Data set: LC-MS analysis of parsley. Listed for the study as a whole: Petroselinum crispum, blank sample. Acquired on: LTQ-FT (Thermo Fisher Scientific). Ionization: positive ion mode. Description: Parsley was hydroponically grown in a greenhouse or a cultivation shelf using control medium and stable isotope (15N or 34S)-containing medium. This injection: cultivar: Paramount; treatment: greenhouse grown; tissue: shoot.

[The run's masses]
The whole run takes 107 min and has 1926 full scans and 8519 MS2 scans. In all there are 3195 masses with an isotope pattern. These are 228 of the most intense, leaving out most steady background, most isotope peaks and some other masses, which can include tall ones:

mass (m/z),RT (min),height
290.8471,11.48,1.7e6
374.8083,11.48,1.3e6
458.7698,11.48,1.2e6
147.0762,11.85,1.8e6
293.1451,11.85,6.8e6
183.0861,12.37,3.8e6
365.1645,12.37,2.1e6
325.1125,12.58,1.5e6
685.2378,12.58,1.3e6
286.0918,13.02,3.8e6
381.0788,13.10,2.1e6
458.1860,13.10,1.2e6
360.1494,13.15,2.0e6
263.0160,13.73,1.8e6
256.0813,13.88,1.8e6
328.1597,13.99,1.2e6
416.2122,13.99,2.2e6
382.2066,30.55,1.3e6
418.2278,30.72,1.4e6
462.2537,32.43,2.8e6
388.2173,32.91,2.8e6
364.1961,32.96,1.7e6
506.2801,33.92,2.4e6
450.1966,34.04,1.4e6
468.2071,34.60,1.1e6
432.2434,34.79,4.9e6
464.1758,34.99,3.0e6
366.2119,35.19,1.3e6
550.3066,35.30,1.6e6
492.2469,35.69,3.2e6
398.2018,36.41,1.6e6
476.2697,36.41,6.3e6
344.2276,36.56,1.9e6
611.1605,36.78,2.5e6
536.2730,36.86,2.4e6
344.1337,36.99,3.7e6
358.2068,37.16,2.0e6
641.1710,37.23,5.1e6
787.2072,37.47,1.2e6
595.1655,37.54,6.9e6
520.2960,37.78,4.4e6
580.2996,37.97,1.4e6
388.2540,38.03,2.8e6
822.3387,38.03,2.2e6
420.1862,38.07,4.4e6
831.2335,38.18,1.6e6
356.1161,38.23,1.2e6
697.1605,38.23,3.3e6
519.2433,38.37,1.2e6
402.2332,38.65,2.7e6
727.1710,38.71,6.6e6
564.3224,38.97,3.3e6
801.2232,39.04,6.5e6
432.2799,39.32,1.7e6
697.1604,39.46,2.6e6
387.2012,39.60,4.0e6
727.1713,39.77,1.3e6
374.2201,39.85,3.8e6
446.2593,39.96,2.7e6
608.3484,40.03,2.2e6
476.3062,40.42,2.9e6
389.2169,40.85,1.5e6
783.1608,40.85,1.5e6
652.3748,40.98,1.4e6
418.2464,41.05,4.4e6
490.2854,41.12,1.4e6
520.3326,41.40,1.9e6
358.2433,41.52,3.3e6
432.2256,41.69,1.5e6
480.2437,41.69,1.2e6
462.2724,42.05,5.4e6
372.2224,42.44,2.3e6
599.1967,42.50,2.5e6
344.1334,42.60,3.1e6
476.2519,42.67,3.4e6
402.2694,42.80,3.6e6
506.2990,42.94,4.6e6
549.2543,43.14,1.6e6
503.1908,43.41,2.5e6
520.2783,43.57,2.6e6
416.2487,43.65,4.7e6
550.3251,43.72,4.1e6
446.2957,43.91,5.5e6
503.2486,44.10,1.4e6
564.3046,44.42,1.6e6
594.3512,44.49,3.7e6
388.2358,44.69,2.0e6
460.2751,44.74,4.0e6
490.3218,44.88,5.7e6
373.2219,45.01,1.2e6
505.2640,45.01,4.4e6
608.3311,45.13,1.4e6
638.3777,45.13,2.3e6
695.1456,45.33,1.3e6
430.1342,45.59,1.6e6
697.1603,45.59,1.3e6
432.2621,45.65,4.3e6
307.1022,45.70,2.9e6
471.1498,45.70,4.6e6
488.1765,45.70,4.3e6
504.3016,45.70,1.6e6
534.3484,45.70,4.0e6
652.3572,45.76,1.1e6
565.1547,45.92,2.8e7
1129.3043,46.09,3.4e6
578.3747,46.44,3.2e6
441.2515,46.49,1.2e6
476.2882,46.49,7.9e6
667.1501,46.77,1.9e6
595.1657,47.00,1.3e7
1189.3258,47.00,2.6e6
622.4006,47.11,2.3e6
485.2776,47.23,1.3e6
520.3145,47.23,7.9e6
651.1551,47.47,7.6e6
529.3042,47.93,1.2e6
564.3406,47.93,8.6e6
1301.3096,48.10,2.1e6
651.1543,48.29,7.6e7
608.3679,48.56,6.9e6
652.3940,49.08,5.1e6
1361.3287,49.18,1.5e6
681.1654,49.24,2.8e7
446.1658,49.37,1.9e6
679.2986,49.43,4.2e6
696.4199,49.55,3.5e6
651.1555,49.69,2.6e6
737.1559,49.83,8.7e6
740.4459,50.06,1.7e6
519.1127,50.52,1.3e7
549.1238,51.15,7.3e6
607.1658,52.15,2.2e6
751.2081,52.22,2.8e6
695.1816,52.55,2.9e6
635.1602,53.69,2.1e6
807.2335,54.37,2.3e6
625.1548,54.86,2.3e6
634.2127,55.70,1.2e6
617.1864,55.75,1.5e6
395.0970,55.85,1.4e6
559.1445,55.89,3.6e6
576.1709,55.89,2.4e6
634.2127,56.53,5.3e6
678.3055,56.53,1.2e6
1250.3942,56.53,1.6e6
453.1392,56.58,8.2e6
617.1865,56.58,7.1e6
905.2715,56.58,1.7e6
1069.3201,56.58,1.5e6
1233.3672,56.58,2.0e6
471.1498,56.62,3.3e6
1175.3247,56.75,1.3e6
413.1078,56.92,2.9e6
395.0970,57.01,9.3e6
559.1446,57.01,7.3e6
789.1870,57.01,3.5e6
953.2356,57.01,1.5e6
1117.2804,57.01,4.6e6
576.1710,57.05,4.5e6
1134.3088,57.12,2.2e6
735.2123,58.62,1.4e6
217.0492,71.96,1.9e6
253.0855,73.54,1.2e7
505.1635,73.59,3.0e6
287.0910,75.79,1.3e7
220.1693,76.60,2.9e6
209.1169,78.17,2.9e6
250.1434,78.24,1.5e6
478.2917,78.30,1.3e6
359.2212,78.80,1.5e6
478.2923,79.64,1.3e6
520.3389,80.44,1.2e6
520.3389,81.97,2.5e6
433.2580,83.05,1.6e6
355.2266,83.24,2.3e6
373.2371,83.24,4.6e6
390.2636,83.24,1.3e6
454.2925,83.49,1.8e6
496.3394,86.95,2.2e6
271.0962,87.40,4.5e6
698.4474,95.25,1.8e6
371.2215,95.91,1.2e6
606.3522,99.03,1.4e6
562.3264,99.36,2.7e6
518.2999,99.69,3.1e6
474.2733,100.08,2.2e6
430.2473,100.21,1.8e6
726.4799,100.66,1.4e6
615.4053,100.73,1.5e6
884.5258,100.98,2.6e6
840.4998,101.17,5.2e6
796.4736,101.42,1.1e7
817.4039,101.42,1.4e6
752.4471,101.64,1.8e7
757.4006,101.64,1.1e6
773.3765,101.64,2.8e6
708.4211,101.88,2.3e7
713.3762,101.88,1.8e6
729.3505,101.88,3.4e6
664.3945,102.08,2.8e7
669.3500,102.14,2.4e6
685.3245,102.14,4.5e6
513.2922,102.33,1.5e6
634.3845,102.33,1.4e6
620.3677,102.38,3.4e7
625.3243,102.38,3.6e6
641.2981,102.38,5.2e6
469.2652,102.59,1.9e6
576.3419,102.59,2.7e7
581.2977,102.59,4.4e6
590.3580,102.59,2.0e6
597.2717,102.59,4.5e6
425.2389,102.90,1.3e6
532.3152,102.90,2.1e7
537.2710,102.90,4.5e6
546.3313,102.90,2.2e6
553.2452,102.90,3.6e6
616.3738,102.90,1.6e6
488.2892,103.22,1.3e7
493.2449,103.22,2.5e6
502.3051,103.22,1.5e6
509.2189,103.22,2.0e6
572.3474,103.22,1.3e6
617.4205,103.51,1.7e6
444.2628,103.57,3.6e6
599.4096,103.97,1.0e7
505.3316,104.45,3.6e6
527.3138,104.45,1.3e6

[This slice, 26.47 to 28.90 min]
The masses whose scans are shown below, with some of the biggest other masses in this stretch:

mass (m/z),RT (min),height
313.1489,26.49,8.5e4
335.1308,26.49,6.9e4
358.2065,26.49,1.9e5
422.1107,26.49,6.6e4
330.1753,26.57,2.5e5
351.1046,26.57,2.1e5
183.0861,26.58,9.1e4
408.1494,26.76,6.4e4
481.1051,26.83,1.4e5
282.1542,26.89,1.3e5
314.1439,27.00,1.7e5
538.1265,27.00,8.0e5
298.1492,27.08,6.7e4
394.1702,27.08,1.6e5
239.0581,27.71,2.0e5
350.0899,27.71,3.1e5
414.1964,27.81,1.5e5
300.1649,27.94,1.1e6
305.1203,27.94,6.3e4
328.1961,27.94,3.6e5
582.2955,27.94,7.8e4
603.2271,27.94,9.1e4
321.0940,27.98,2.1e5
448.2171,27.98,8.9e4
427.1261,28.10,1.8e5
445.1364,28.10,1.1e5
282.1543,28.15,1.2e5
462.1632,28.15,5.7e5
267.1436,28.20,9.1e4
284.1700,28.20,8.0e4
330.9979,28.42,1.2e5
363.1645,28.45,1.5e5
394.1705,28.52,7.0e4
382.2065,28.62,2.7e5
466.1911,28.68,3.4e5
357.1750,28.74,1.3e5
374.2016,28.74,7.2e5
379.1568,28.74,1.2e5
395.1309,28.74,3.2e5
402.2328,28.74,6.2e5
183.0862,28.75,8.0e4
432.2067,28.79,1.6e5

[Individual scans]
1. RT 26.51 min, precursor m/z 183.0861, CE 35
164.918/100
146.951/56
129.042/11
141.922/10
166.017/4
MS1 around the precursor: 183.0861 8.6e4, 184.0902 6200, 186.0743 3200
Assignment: Tentative composition C6H15O6+. This scan alone may not settle the call. Much of the strong signal is not assigned to this ion.

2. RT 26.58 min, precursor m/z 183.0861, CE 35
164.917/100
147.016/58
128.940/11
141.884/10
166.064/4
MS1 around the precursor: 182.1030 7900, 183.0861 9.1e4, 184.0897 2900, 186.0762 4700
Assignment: Tentative composition C6H15O6+. Much of the strong signal is not assigned to this ion.

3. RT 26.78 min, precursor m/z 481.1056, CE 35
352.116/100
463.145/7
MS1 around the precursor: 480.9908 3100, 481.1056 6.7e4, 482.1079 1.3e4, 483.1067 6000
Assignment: Tentative formulas, best first: C16H25N4O9S2+, score 0.35.

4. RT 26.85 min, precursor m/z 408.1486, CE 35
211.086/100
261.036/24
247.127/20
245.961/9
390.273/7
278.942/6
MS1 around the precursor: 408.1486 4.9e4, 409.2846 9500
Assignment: Not annotated.

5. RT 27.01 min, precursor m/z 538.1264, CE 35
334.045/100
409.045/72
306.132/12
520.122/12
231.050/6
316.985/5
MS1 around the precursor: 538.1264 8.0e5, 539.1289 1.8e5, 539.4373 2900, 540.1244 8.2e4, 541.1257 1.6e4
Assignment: Tentative formulas, best first: C27H25NO9P+, score 0.30.

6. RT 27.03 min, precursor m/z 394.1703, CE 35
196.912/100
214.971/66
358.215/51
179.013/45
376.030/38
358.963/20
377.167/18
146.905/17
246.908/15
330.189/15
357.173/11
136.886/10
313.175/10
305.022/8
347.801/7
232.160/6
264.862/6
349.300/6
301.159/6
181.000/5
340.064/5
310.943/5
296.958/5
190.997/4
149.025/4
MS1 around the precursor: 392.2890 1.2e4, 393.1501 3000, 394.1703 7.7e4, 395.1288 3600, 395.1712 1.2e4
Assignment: Tentative composition C16H28NO10+. Much of the strong signal is not assigned to this ion.

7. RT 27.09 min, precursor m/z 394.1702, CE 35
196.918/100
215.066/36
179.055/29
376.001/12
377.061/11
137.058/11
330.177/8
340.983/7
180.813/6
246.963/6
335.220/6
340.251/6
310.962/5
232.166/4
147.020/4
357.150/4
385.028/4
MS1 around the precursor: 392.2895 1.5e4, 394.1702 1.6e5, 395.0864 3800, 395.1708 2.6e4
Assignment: Tentative composition C16H28NO10+. This scan alone may not settle the call. Much of the strong signal is not assigned to this ion.

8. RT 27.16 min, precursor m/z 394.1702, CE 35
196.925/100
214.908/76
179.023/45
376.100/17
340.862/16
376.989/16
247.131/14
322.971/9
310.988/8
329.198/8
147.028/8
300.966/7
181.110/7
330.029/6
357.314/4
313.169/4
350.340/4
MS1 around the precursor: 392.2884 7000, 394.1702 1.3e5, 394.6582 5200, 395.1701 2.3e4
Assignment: Tentative composition C16H28NO10+. This scan alone may not settle the call. Much of the strong signal is not assigned to this ion.

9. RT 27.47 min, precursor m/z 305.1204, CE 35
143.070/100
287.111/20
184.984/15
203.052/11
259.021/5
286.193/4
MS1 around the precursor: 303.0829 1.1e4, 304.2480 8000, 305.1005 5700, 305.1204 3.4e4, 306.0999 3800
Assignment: Losses from the precursor: H2O to 287.111. Tentative formulas, best first: C11H22NaO8+, score 0.26.

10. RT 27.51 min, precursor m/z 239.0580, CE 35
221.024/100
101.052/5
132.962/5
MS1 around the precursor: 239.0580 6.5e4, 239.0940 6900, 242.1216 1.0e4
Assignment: Tentative formulas, best first: C11H12ClN2O2+, score 0.82. The first would be C11H11ClN2O2 as [M+H]+.

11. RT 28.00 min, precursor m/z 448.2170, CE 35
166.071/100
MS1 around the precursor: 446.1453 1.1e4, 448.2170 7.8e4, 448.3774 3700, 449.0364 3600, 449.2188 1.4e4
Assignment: Tentative formulas, best first: C20H34NO10+, score 0.54. The first would be C20H30O10 as [M+NH4]+.

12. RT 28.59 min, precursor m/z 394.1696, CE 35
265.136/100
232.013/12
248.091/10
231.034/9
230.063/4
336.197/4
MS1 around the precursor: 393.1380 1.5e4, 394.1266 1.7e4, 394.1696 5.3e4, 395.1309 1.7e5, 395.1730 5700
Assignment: Unknown.

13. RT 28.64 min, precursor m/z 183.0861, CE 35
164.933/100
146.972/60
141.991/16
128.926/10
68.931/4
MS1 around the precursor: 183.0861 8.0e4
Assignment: Tentative composition C6H15O6+. Much of the strong signal is not assigned to this ion.

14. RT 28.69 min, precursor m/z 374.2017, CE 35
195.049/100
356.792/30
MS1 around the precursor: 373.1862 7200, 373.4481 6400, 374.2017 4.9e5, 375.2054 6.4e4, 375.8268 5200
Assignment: Tentative composition C14H32NO10+. This ion alone may not settle the call. Estimated probability 0.71.
Peak assignments: 195.049: C6H11O7+

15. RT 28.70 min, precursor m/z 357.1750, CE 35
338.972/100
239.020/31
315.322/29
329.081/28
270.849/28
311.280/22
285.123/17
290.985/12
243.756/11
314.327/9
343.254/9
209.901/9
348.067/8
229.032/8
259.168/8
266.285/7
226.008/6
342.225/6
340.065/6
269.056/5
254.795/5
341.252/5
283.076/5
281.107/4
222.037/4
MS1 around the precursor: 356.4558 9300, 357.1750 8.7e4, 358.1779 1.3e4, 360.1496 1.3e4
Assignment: Tentative composition C14H29O10+. This ion alone may not settle the call. Much of the strong signal is not assigned to this ion.

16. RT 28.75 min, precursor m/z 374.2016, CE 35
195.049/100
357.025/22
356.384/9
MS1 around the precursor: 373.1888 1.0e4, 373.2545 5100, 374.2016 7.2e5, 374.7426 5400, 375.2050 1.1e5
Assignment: Tentative composition C14H32NO10+. This ion alone may not settle the call.

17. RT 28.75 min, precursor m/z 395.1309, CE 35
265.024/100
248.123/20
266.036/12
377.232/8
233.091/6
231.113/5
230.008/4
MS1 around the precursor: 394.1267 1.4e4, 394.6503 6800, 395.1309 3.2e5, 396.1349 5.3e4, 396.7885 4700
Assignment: Comes out with scan 14, and together they fit one molecule, C14H28O10, as [M+NH4]+ there and [M+K]+ here. From this scan alone: No confident match or formula.

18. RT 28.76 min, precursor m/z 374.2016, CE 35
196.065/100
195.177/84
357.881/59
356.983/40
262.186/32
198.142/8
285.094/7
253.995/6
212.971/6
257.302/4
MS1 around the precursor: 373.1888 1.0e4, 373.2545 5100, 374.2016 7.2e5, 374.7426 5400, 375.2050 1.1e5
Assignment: Tentative composition C14H32NO10+. This ion alone may not settle the call. Much of the strong signal is not assigned to this ion.

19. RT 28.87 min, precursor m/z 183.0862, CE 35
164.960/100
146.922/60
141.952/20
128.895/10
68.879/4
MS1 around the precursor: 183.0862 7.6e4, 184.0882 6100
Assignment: Tentative composition C6H15O6+. Much of the strong signal is not assigned to this ion.

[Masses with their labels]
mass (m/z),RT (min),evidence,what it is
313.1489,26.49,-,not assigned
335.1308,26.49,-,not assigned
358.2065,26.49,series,"probably a PEG-type polymer or detergent, one of a series 44.026 Da apart in neutral mass"
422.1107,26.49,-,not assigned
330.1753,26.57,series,"probably a PEG-type polymer or detergent, one of a series 44.026 Da apart in neutral mass"
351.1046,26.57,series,"probably a PEG-type polymer or detergent, one of a series 44.026 Da apart in neutral mass"
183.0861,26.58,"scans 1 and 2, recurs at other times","tentatively C6H15O6+ (the spectrum may be mixed) (perhaps background, or a peak's tail)"
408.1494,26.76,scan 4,not assigned
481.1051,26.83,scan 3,not assigned
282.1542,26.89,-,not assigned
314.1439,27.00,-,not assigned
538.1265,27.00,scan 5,not assigned
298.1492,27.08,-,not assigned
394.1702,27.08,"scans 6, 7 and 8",tentatively C16H28NO10+ (the spectrum may be mixed)
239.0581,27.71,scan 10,not assigned
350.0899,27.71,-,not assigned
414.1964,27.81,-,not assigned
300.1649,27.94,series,"probably a PEG-type polymer or detergent, one of a series 44.026 Da apart in neutral mass"
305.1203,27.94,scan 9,not assigned
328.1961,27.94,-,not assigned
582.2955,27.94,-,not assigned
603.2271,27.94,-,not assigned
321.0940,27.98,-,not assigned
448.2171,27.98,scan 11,not assigned
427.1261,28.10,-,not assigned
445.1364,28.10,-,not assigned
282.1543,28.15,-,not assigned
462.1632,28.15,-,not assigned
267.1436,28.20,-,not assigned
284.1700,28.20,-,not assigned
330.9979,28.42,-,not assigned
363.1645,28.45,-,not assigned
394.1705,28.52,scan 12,not assigned
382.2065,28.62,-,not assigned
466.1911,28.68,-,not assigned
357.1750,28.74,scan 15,tentatively C14H29O10+ (the spectrum may be mixed)
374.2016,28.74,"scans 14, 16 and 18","tentatively C14H32NO10+, which with 379.1568 and 395.1309 fits [M+NH4]+ of C14H28O10, in a PEG-type series, so probably a contaminant"
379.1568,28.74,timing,"probably [M+Na]+ of the molecule that gives 374.2016 (tentatively C14H28O10), in a PEG-type series, so probably a contaminant"
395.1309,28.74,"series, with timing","probably [M+K]+ of the molecule that gives 374.2016 (tentatively C14H28O10), in a PEG-type series, so probably a contaminant"
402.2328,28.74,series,"probably a PEG-type polymer or detergent, one of a series 44.026 Da apart in neutral mass"
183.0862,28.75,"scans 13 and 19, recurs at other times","tentatively C6H15O6+ (the spectrum may be mixed) (perhaps background, or a peak's tail)"
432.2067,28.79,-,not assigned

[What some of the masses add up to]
- At 28.74 min, 3 masses probably come from one molecule, C14H28O10, in a PEG-type series, so probably a contaminant: 374.2016 [M+NH4]+, 379.1568 [M+Na]+ and 395.1309 [M+K]+.